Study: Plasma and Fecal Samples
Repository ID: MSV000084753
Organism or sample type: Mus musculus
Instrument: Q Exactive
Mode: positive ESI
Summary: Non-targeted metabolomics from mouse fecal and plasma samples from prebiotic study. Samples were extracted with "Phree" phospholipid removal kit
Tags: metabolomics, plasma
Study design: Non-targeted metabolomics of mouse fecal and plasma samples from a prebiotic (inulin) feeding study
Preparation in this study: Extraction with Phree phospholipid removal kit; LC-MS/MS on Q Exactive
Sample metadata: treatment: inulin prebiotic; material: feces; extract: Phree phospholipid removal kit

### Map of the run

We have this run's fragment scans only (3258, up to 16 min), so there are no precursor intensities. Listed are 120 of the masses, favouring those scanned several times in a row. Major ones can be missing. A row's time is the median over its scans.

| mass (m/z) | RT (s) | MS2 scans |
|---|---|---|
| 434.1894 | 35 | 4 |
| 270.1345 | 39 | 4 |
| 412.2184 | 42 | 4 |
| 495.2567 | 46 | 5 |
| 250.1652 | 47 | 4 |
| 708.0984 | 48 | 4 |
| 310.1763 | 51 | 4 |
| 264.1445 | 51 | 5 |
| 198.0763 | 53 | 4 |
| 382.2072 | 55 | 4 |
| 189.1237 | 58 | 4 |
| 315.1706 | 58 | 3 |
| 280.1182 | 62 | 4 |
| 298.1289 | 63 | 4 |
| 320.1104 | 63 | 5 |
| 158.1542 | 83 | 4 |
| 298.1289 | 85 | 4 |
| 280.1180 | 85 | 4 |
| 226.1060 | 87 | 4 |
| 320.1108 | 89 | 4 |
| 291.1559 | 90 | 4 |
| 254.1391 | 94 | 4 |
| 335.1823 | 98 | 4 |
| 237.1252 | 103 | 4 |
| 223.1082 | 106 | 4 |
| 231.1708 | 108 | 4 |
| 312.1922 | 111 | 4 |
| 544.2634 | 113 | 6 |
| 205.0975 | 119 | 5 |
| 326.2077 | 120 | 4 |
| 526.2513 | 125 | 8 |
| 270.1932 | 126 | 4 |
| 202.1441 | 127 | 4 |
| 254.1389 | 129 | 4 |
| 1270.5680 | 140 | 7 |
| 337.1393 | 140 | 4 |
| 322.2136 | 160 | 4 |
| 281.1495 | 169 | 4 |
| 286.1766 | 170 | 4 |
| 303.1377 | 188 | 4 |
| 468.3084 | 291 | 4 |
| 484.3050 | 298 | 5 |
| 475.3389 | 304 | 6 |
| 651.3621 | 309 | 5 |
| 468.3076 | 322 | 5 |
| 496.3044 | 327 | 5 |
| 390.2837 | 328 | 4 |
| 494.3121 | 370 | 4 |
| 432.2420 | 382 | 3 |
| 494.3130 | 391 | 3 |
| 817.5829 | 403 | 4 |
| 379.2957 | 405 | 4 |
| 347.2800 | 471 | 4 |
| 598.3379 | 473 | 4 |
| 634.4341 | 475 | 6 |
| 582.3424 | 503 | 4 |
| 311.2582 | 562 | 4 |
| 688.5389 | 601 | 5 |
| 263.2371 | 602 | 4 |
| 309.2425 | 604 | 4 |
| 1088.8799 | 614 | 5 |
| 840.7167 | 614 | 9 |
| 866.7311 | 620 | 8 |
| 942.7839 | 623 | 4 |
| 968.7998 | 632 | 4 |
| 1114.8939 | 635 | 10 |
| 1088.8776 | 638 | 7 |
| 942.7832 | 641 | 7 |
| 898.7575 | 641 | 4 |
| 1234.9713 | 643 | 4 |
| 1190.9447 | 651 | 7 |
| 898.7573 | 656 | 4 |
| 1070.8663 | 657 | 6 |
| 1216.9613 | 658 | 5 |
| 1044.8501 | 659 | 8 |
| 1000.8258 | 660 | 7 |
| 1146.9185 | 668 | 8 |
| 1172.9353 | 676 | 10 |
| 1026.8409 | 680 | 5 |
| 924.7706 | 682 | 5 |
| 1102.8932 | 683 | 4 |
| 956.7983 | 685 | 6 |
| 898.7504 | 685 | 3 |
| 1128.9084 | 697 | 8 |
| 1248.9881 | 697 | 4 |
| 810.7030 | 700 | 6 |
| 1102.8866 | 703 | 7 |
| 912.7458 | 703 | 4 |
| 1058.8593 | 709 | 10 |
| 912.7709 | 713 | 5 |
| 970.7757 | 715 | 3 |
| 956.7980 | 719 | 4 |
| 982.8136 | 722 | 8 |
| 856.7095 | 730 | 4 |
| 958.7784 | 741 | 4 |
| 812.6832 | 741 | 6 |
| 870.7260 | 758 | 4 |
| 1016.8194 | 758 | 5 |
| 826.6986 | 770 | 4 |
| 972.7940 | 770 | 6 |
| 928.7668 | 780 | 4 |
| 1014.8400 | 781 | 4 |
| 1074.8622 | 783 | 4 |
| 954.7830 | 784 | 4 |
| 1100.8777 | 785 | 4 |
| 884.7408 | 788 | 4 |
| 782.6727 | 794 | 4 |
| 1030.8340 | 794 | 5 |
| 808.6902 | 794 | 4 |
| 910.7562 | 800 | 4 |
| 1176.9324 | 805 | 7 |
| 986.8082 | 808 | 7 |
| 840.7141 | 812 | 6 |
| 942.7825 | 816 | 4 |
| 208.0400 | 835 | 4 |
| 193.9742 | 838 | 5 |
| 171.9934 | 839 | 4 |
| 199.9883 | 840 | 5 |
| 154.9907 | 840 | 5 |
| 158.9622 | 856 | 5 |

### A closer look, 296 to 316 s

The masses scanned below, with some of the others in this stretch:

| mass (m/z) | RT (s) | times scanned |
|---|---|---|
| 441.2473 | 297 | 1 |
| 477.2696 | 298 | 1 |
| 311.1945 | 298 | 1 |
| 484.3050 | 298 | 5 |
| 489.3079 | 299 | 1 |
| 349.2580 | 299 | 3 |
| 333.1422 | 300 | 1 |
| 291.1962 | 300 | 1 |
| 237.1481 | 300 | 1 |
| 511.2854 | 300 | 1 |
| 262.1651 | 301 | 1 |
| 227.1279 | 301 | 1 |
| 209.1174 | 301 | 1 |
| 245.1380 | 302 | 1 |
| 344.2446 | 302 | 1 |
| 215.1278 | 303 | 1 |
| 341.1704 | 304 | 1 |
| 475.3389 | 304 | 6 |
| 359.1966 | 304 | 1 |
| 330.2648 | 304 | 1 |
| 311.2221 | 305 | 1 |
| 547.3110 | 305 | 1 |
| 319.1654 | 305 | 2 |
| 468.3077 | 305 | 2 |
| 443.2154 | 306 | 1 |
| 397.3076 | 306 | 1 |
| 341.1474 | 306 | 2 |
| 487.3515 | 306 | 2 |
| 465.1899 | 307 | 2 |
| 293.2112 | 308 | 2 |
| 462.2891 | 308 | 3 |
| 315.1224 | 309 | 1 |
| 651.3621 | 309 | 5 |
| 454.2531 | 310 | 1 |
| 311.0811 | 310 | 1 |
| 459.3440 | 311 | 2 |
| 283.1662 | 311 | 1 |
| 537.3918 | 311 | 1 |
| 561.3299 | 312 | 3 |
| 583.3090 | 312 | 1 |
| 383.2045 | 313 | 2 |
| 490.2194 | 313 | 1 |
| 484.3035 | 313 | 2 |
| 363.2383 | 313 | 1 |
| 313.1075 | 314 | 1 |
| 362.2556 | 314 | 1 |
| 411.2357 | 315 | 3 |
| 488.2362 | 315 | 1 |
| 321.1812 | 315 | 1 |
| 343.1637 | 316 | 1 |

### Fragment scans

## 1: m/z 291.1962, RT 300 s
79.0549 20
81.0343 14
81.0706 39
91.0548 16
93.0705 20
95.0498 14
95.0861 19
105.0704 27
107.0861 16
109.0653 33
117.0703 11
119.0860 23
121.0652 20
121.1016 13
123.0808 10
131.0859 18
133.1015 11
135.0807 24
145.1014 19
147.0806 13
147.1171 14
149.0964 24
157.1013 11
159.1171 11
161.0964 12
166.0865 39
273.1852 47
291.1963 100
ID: Ion formula C18H27O3+; adduct and structure open.
Assigned peaks: m/z 291.1963 precursor | m/z 273.1852 C18H25O2+ loss of H2O | m/z 161.0964 C11H13O+ | m/z 159.1171 C12H15+ | m/z 157.1013 C12H13+ | m/z 149.0964 C10H13O+ | m/z 147.1171 C11H15+ | m/z 147.0806 C10H11O+ | m/z 145.1014 C11H13+ | m/z 135.0807 C9H11O+ | m/z 133.1015 C10H13+ | m/z 131.0859 C10H11+ | m/z 123.0808 C8H11O+ | m/z 121.1016 C9H13+ | m/z 121.0652 C8H9O+ | m/z 119.0860 C9H11+ | m/z 117.0703 C9H9+ | m/z 109.0653 C7H9O+ | m/z 107.0861 C8H11+ | m/z 105.0704 C8H9+ | m/z 95.0861 C7H11+ | m/z 95.0498 C6H7O+ | m/z 93.0705 C7H9+ | m/z 91.0548 C7H7+ | m/z 81.0706 C6H9+ | m/z 81.0343 C5H5O+ | m/z 79.0549 C6H7+

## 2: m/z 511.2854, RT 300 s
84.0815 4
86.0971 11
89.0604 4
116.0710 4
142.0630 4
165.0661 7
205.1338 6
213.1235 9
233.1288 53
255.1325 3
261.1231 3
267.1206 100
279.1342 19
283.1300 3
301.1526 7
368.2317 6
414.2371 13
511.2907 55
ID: Tentative formulas, best first: C22H43N2O11+, score 0.11. Fragments with one fitting formula: 86.0971 C5H12N+.

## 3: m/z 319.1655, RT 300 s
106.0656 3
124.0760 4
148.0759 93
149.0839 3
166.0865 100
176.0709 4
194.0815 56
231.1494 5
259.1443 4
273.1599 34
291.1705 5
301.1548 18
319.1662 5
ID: C17H23N2O4+; most likely C17H22N2O4 as [M+H]+. No structure assigned.
Assigned peaks: m/z 319.1662 precursor | m/z 301.1548 C17H21N2O3+ loss of H2O | m/z 291.1705 C16H23N2O3+ loss of CO | m/z 273.1599 C16H21N2O2+ loss of CH2O2 | m/z 231.1494 C14H19N2O+ loss of C3H4O3 | m/z 194.0815 C10H12NO3+ | m/z 176.0709 C10H10NO2+ | m/z 166.0865 C9H12NO2+ | m/z 148.0759 C9H10NO+

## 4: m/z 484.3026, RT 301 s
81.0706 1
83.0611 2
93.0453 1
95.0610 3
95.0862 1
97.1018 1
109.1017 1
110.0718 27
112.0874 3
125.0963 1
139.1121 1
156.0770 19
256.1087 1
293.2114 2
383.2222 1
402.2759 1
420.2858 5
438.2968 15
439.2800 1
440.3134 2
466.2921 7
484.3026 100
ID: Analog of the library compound (CCCCCCCCCCCC(=O)NC(Cc1c[nH]cn1)C(=O)O); mass difference +146.0579, +C6H10O4. Formula C24H41N3O7, [M+H]+. The formula is firmer than the structure.
Assigned peaks: m/z 484.3026 precursor | m/z 466.2921 C24H40N3O6+ loss of H2O | m/z 438.2968 C23H40N3O5+ loss of CH2O2 | m/z 156.0770 C6H10N3O2+ | m/z 112.0874 C5H10N3+ | m/z 110.0718 C5H8N3+ | m/z 109.1017 C8H13+ | m/z 95.0862 C7H11+ | m/z 95.0610 C5H7N2+ | m/z 93.0453 C5H5N2+ | m/z 83.0611 C4H7N2+ | m/z 81.0706 C6H9+

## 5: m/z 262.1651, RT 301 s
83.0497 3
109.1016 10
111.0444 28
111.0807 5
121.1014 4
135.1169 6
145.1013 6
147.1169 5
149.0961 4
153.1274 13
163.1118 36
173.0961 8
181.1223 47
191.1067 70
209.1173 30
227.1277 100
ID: C12H24NO5+; most likely C12H20O5 as [M+NH4]+. No structure assigned.
Assigned peaks: m/z 227.1277 C12H19O4+ loss of H2O + NH3 | m/z 209.1173 C12H17O3+ loss of 2 H2O + NH3 | m/z 191.1067 C12H15O2+ | m/z 181.1223 C11H17O2+ | m/z 173.0961 C12H13O+ | m/z 163.1118 C11H15O+ | m/z 153.1274 C10H17O+ | m/z 147.1169 C11H15+ | m/z 145.1013 C11H13+ | m/z 135.1169 C10H15+ | m/z 111.0807 C7H11O+ | m/z 111.0444 C6H7O2+ | m/z 109.1016 C8H13+

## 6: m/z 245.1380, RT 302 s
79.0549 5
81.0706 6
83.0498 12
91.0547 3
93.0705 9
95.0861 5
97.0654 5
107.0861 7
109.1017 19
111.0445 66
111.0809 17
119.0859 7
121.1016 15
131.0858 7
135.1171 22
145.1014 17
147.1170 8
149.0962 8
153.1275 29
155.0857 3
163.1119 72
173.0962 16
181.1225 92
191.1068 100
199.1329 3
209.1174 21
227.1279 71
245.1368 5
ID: Appears at about the same time as scan 5, and together they fit one molecule, C12H20O5, as [M+NH4]+ there and [M+H]+ here. The ion is then C12H21O5+.
Assigned peaks: m/z 245.1368 precursor | m/z 227.1279 C12H19O4+ loss of H2O | m/z 209.1174 C12H17O3+ loss of 2 H2O | m/z 191.1068 C12H15O2+ loss of 3 H2O | m/z 181.1225 C11H17O2+ loss of CH2O2 + H2O | m/z 173.0962 C12H13O+ | m/z 163.1119 C11H15O+ | m/z 153.1275 C10H17O+ loss of C2H4O4 | m/z 149.0962 C10H13O+ | m/z 147.1170 C11H15+ | m/z 145.1014 C11H13+ | m/z 135.1171 C10H15+ | m/z 131.0858 C10H11+ | m/z 121.1016 C9H13+ | m/z 119.0859 C9H11+ | m/z 111.0809 C7H11O+ | m/z 111.0445 C6H7O2+ | m/z 109.1017 C8H13+ | m/z 107.0861 C8H11+ | m/z 97.0654 C6H9O+ | m/z 95.0861 C7H11+ | m/z 93.0705 C7H9+ | m/z 83.0498 C5H7O+ | m/z 81.0706 C6H9+ | m/z 79.0549 C6H7+
Chance of each structure for C12H20O5 [M+H]+: 0.18 4-Oxododecanedioic acid, O=C(O)CCCCCCCC(=O)CCC(=O)O | 0.82 other

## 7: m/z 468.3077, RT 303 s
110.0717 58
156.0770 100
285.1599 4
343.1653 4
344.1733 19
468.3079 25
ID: C24H42N3O6+; most likely C24H41N3O6 as [M+H]+. No structure assigned. Class: Carboxylic acids and derivatives.
Assigned peaks: m/z 468.3079 precursor | m/z 156.0770 C6H10N3O2+ | m/z 110.0717 C5H8N3+

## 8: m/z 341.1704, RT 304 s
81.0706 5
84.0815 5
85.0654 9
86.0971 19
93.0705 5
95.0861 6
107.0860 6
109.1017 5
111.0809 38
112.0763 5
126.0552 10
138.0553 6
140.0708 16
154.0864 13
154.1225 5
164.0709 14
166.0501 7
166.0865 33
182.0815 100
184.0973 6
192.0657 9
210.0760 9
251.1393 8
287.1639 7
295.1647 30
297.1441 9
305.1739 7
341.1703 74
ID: Ion formula C16H25N2O6+; adduct and structure open. Class: Carboxylic acids and derivatives.
Assigned peaks: m/z 341.1703 precursor | m/z 297.1441 C14H21N2O5+ loss of C2H4O | m/z 295.1647 C15H23N2O4+ loss of CH2O2 | m/z 251.1393 C13H19N2O3+ loss of C3H6O3 | m/z 210.0760 C10H12NO4+ | m/z 192.0657 C10H10NO3+ | m/z 184.0973 C9H14NO3+ | m/z 182.0815 C9H12NO3+ | m/z 166.0865 C9H12NO2+ | m/z 166.0501 C8H8NO3+ | m/z 164.0709 C9H10NO2+ | m/z 154.1225 C9H16NO+ | m/z 154.0864 C8H12NO2+ | m/z 140.0708 C7H10NO2+ | m/z 138.0553 C7H8NO2+ | m/z 126.0552 C6H8NO2+ | m/z 112.0763 C6H10NO+ | m/z 111.0809 C7H11O+ | m/z 109.1017 C8H13+ | m/z 107.0860 C8H11+ | m/z 95.0861 C7H11+ | m/z 93.0705 C7H9+ | m/z 86.0971 C5H12N+ | m/z 85.0654 C5H9O+ | m/z 84.0815 C5H10N+ | m/z 81.0706 C6H9+

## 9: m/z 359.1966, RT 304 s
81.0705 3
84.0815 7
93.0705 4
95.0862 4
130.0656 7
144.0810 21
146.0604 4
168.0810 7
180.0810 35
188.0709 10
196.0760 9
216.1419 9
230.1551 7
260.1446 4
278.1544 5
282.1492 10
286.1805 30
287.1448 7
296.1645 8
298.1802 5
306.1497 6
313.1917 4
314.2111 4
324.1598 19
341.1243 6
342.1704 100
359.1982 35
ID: Ion formula probably C20H27N2O4+.
Assigned peaks: m/z 359.1982 precursor | m/z 342.1704 C20H24NO4+ loss of NH3 | m/z 324.1598 C20H22NO3+ loss of H2O + NH3 | m/z 313.1917 C19H25N2O2+ loss of CH2O2 | m/z 306.1497 C20H20NO2+ loss of 2 H2O + NH3 | m/z 298.1802 C19H24NO2+ loss of CH3NO2 | m/z 296.1645 C19H22NO2+ loss of CH5NO2 | m/z 286.1805 C18H24NO2+ loss of C2H3NO2 | m/z 282.1492 C18H20NO2+ loss of C2H7NO2 | m/z 278.1544 C19H20NO+ | m/z 260.1446 C19H18N+ | m/z 230.1551 C15H20NO+ | m/z 196.0760 C13H10NO+ | m/z 188.0709 C11H10NO2+ | m/z 180.0810 C13H10N+ | m/z 168.0810 C12H10N+ | m/z 144.0810 C10H10N+ | m/z 130.0656 C9H8N+ | m/z 95.0862 C7H11+ | m/z 84.0815 C5H10N+

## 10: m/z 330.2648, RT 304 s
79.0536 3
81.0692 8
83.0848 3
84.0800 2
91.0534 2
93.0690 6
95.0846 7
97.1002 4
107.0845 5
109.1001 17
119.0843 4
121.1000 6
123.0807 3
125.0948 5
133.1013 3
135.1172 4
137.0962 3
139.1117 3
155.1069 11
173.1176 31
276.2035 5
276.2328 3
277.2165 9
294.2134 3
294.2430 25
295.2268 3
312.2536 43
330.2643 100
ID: Ion formula C18H36NO4+; adduct and structure open.
Assigned peaks: m/z 330.2643 precursor | m/z 312.2536 C18H34NO3+ loss of H2O | m/z 295.2268 C18H31O3+ loss of H2O + NH3 | m/z 294.2430 C18H32NO2+ loss of 2 H2O | m/z 277.2165 C18H29O2+ loss of 2 H2O + NH3 | m/z 276.2328 C18H30NO+ loss of 3 H2O | m/z 173.1176 C9H17O3+ | m/z 155.1069 C9H15O2+ | m/z 139.1117 C9H15O+ | m/z 137.0962 C9H13O+ | m/z 135.1172 C10H15+ | m/z 133.1013 C10H13+ | m/z 123.0807 C8H11O+ | m/z 84.0800 C5H10N+ | m/z 83.0848 C6H11+ | m/z 81.0692 C6H9+ | m/z 79.0536 C6H7+

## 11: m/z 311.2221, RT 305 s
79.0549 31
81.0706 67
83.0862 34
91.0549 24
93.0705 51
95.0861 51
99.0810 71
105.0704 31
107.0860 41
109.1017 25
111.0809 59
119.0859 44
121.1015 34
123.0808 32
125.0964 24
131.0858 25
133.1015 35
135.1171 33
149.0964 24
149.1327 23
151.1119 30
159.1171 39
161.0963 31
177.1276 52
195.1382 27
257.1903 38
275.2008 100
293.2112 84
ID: Ion formula C18H31O4+; adduct and structure open.
Assigned peaks: m/z 293.2112 C18H29O3+ loss of H2O | m/z 275.2008 C18H27O2+ loss of 2 H2O | m/z 257.1903 C18H25O+ loss of 3 H2O | m/z 195.1382 C12H19O2+ | m/z 177.1276 C12H17O+ | m/z 161.0963 C11H13O+ | m/z 159.1171 C12H15+ | m/z 151.1119 C10H15O+ | m/z 149.1327 C11H17+ | m/z 149.0964 C10H13O+ | m/z 135.1171 C10H15+ | m/z 133.1015 C10H13+ | m/z 131.0858 C10H11+ | m/z 125.0964 C8H13O+ | m/z 123.0808 C8H11O+ | m/z 121.1015 C9H13+ | m/z 119.0859 C9H11+ | m/z 111.0809 C7H11O+ | m/z 109.1017 C8H13+ | m/z 107.0860 C8H11+ | m/z 105.0704 C8H9+ | m/z 99.0810 C6H11O+ | m/z 95.0861 C7H11+ | m/z 93.0705 C7H9+ | m/z 91.0549 C7H7+ | m/z 83.0862 C6H11+ | m/z 81.0706 C6H9+ | m/z 79.0549 C6H7+

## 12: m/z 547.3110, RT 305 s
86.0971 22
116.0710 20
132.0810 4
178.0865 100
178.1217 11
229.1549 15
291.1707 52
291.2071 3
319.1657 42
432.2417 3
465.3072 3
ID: C28H43N4O7+; most likely C28H42N4O7 as [M+H]+. No structure assigned.
Assigned peaks: m/z 319.1657 C17H23N2O4+ | m/z 291.1707 C16H23N2O3+ | m/z 229.1549 C11H21N2O3+ | m/z 178.1217 C9H14N4+• | m/z 178.0865 C10H12NO2+ | m/z 116.0710 C5H10NO2+ | m/z 86.0971 C5H12N+

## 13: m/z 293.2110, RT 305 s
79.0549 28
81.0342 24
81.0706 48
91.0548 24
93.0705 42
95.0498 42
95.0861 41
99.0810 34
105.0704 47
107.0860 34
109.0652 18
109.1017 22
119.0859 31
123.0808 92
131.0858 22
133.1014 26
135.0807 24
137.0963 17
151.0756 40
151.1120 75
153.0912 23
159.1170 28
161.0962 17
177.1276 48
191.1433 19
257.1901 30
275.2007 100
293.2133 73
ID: Ion formula C18H29O3+; adduct and structure open. Class: Fatty Acyls.
Assigned peaks: m/z 293.2133 precursor | m/z 275.2007 C18H27O2+ loss of H2O | m/z 257.1901 C18H25O+ loss of 2 H2O | m/z 191.1433 C13H19O+ | m/z 177.1276 C12H17O+ | m/z 161.0962 C11H13O+ | m/z 159.1170 C12H15+ | m/z 153.0912 C9H13O2+ | m/z 151.1120 C10H15O+ | m/z 151.0756 C9H11O2+ | m/z 137.0963 C9H13O+ | m/z 135.0807 C9H11O+ | m/z 133.1014 C10H13+ | m/z 131.0858 C10H11+ | m/z 123.0808 C8H11O+ | m/z 119.0859 C9H11+ | m/z 109.1017 C8H13+ | m/z 109.0652 C7H9O+ | m/z 107.0860 C8H11+ | m/z 105.0704 C8H9+ | m/z 99.0810 C6H11O+ | m/z 95.0861 C7H11+ | m/z 95.0498 C6H7O+ | m/z 93.0705 C7H9+ | m/z 91.0548 C7H7+ | m/z 81.0706 C6H9+ | m/z 81.0342 C5H5O+ | m/z 79.0549 C6H7+

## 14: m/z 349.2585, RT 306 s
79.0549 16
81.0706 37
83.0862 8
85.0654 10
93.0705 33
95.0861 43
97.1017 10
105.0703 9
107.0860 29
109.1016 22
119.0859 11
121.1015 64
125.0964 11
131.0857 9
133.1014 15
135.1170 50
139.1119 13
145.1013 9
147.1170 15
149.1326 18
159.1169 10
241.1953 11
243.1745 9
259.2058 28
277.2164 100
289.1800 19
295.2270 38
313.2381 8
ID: C18H37O6+; most likely C18H36O6 as [M+H]+. No structure assigned. Class: Fatty Acyls.
Assigned peaks: m/z 313.2381 C18H33O4+ loss of 2 H2O | m/z 295.2270 C18H31O3+ loss of 3 H2O | m/z 277.2164 C18H29O2+ | m/z 259.2058 C18H27O+ | m/z 159.1169 C12H15+ | m/z 149.1326 C11H17+ | m/z 147.1170 C11H15+ | m/z 145.1013 C11H13+ | m/z 139.1119 C9H15O+ | m/z 135.1170 C10H15+ | m/z 133.1014 C10H13+ | m/z 131.0857 C10H11+ | m/z 125.0964 C8H13O+ | m/z 121.1015 C9H13+ | m/z 119.0859 C9H11+ | m/z 109.1016 C8H13+ | m/z 107.0860 C8H11+ | m/z 105.0703 C8H9+ | m/z 97.1017 C7H13+ | m/z 95.0861 C7H11+ | m/z 93.0705 C7H9+ | m/z 85.0654 C5H9O+ | m/z 83.0862 C6H11+ | m/z 81.0706 C6H9+ | m/z 79.0549 C6H7+
Chance of each structure for C18H36O6 [M+H]+: 0.19 9,10,12,13-Tetrahydroxyoctadecanoic acid, CCCCCC(O)C(O)CC(O)C(O)CCCCCCCC(=O)O | 0.05 O=C(O)CCCCCCCC(O)CCC(O)C(O)CCCCCO (in silico) | 0.76 other

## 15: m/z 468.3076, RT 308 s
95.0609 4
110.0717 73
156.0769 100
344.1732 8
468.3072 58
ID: C24H42N3O6+; most likely C24H41N3O6 as [M+H]+. No structure assigned. Class: Carboxylic acids and derivatives.
Assigned peaks: m/z 468.3072 precursor | m/z 156.0769 C6H10N3O2+ | m/z 110.0717 C5H8N3+

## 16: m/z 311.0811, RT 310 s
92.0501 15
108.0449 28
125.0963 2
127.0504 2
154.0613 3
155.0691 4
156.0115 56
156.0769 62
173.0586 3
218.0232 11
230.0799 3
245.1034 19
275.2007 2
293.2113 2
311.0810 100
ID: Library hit: Sulfadimethoxine; C12H14N4O4S; [M+H]+; COc1cc(NS(=O)(=O)c2ccc(N)cc2)nc(OC)n1. Compound class: Benzenoids > Benzene and substituted derivatives.
Assigned peaks: m/z 311.0810 precursor | m/z 245.1034 C12H13N4O2+ loss of H2O2S | m/z 218.0232 C6H8N3O4S+ (piece *S(=O)(=O)Nc1cc(OC)nc(OC)n1) | m/z 156.0769 C6H10N3O2+ (piece *Nc1cc(OC)nc(OC)n1) | m/z 156.0115 C6H6NO2S+ (piece *S(=O)(=O)c1ccc(N)cc1) | m/z 154.0613 C6H8N3O2+ (piece *Nc1cc(OC)nc(OC)n1) | m/z 127.0504 C5H7N2O2+ | m/z 108.0449 C6H6NO+ | m/z 92.0501 C6H6N+ (piece *c1ccc(N)cc1)

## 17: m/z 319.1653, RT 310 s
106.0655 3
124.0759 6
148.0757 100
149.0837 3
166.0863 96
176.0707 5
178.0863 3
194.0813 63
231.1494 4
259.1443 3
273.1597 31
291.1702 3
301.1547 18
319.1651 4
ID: C17H23N2O4+; most likely C17H22N2O4 as [M+H]+. No structure assigned.
Assigned peaks: m/z 319.1651 precursor | m/z 301.1547 C17H21N2O3+ loss of H2O | m/z 273.1597 C16H21N2O2+ loss of CH2O2 | m/z 194.0813 C10H12NO3+ | m/z 176.0707 C10H10NO2+ | m/z 166.0863 C9H12NO2+ | m/z 148.0757 C9H10NO+ | m/z 124.0759 C7H10NO+

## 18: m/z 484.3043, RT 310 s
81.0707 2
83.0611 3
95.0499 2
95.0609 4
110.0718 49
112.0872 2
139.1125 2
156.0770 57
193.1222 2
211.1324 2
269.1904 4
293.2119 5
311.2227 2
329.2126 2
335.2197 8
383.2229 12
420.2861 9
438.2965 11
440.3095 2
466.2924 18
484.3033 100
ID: Formula only (level 4): ion C24H42N3O7+; adduct uncertain.
Assigned peaks: m/z 484.3033 precursor | m/z 466.2924 C24H40N3O6+ loss of H2O | m/z 438.2965 C23H40N3O5+ loss of CH2O2 | m/z 420.2861 C23H38N3O4+ loss of CH2O2 + H2O | m/z 383.2229 C22H29N3O3+• | m/z 335.2197 C15H31N2O6+ | m/z 311.2227 C18H31O4+ | m/z 293.2119 C18H29O3+ | m/z 156.0770 C6H10N3O2+ | m/z 110.0718 C5H8N3+ | m/z 95.0609 C5H7N2+ | m/z 83.0611 C4H7N2+

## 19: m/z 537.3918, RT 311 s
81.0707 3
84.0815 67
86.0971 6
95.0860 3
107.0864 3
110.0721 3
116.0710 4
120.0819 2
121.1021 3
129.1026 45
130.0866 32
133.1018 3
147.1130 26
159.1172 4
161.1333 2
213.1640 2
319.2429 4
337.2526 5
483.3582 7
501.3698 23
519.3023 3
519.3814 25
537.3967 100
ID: [M+H]+, C30H52N2O6, C(CN)CCC(NC(=O)CCC(C)C1CCC2C3C(O)CC4CC(O)CCC4(C)C3CC(O)C12C)C(=O)O, Lys-CA [level 2] The spectrum does not separate it from Lys-bMCA (CC(CCC(=O)NC(CCCCN)C(=O)O)C1CCC2C3C(O)C(O)C4CC(O)CCC4(C)C3CCC12C).
Assigned peaks: m/z 537.3967 precursor | m/z 519.3814 C30H51N2O5+ loss of H2O | m/z 501.3698 C30H49N2O4+ loss of 2 H2O | m/z 483.3582 C30H47N2O3+ loss of 3 H2O | m/z 213.1640 C16H21+ | m/z 161.1333 C12H17+ | m/z 159.1172 C12H15+ | m/z 147.1130 C6H15N2O2+ | m/z 133.1018 C10H13+ | m/z 130.0866 C6H12NO2+ | m/z 129.1026 C6H13N2O+ | m/z 121.1021 C9H13+ | m/z 107.0864 C8H11+ | m/z 95.0860 C7H11+ | m/z 86.0971 C5H12N+ | m/z 84.0815 C5H10N+ | m/z 81.0707 C6H9+

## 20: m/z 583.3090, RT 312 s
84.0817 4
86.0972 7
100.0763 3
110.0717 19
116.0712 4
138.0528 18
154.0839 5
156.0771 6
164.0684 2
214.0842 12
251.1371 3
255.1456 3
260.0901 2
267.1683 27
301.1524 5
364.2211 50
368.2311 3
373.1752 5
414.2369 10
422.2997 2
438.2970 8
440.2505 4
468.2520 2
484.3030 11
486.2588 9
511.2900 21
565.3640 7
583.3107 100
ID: Fragments with one fitting formula: 156.0771 C6H10N3O2+, 116.0712 C5H10NO2+, 110.0717 C5H8N3+, 100.0763 C5H10NO+, 86.0972 C5H12N+, 84.0817 C5H10N+. Often a marker: 110.0717 (histidine immonium); isomers are possible.

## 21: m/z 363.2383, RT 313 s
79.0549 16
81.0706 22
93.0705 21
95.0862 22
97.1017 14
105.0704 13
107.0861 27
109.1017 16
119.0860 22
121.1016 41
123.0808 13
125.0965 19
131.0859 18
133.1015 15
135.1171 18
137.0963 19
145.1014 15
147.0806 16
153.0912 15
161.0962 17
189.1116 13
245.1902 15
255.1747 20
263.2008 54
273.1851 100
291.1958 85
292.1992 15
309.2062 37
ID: C18H35O7+; most likely C18H34O7 as [M+H]+. No structure assigned.
Assigned peaks: m/z 309.2062 C18H29O4+ loss of 3 H2O | m/z 291.1958 C18H27O3+ | m/z 273.1851 C18H25O2+ | m/z 263.2008 C17H27O2+ | m/z 245.1902 C17H25O+ | m/z 189.1116 C9H17O4+ | m/z 161.0962 C11H13O+ | m/z 153.0912 C9H13O2+ | m/z 147.0806 C10H11O+ | m/z 145.1014 C11H13+ | m/z 137.0963 C9H13O+ | m/z 135.1171 C10H15+ | m/z 133.1015 C10H13+ | m/z 131.0859 C10H11+ | m/z 125.0965 C8H13O+ | m/z 123.0808 C8H11O+ | m/z 121.1016 C9H13+ | m/z 119.0860 C9H11+ | m/z 109.1017 C8H13+ | m/z 107.0861 C8H11+ | m/z 105.0704 C8H9+ | m/z 97.1017 C7H13+ | m/z 95.0862 C7H11+ | m/z 93.0705 C7H9+ | m/z 81.0706 C6H9+ | m/z 79.0549 C6H7+

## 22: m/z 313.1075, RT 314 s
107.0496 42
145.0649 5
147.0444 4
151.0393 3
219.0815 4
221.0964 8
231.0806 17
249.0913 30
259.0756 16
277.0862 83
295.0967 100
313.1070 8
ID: Ion formula C18H17O5+; adduct and structure open.
Assigned peaks: m/z 313.1070 precursor | m/z 295.0967 C18H15O4+ loss of H2O | m/z 277.0862 C18H13O3+ loss of 2 H2O | m/z 259.0756 C18H11O2+ loss of 3 H2O | m/z 249.0913 C17H13O2+ loss of CH2O2 + H2O | m/z 231.0806 C17H11O+ | m/z 221.0964 C16H13O+ loss of C2H4O4 | m/z 145.0649 C10H9O+ | m/z 107.0496 C7H7O+

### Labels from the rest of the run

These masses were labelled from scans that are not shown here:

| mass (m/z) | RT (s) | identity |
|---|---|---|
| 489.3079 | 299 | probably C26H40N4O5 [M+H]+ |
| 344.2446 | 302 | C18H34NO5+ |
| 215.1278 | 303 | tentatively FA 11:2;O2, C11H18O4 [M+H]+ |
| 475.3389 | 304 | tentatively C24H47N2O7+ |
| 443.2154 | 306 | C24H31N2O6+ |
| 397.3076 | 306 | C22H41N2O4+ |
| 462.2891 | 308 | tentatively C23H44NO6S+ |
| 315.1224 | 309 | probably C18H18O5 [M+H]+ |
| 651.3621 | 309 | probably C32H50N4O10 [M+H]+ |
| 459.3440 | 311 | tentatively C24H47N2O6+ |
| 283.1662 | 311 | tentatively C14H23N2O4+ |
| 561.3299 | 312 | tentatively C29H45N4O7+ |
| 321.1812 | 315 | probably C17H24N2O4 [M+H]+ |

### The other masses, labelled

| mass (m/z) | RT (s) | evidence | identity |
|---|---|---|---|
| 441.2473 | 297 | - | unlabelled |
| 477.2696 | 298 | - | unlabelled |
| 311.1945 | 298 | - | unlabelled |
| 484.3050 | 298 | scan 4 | probably C24H41N3O7 [M+H]+ |
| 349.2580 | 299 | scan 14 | probably C18H36O6 [M+H]+ |
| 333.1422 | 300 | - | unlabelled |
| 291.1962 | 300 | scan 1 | C18H27O3+ |
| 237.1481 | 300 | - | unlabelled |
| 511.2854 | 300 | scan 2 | unlabelled |
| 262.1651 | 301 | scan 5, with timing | probably [M+NH4]+ of the molecule that gives 245.1380 (C12H20O5) |
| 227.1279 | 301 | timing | probably [M+H-H2O]+ of the molecule that gives 245.1380 (C12H20O5) |
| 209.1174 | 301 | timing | probably [M+H-2H2O]+ of the molecule that gives 245.1380 (C12H20O5) |
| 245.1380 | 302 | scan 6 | probably C12H20O5 [M+H]+ |
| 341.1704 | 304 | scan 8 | C16H25N2O6+ |
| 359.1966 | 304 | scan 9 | tentatively C20H27N2O4+ |
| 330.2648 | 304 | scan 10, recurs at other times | C18H36NO4+ (perhaps background, or a peak's tail) |
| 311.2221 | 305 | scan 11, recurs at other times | C18H31O4+ (perhaps background, or a peak's tail) |
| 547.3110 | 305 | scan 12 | probably C28H42N4O7 [M+H]+ |
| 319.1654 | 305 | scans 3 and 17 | probably C17H22N2O4 [M+H]+ |
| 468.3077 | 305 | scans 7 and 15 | probably C24H41N3O6 [M+H]+ |
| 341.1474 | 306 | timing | probably [M+Na]+ of the molecule that gives 319.1654 (C17H22N2O4) |
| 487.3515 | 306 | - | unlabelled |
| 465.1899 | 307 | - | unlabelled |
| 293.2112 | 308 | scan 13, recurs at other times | C18H29O3+ (perhaps background, or a peak's tail) |
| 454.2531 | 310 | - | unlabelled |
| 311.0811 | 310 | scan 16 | putatively Sulfadimethoxine, C12H14N4O4S [M+H]+, often an added standard |
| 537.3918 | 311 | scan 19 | putatively Lys-CA or an isomer, C30H52N2O6 [M+H]+ |
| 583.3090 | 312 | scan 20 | unlabelled |
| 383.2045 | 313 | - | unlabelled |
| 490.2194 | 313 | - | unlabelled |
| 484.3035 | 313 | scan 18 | C24H42N3O7+ |
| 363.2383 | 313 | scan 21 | probably C18H34O7 [M+H]+ |
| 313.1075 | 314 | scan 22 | C18H17O5+ |
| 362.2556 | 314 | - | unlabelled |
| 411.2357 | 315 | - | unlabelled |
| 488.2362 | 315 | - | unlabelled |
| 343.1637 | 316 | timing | probably [M+Na]+ of the molecule that gives 321.1812 (C17H24N2O4) |

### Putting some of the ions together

- At 302 s, 4 masses probably come from one molecule, C12H20O5: 245.1380 [M+H]+, 262.1651 [M+NH4]+, 227.1279 [M+H-H2O]+ and 209.1174 [M+H-2H2O]+.
- At 305 s, 2 masses probably come from one molecule, C17H22N2O4: 319.1654 [M+H]+ and 341.1474 [M+Na]+.
- At 315 s, 2 masses probably come from one molecule, C17H24N2O4: 321.1812 [M+H]+ and 343.1637 [M+Na]+.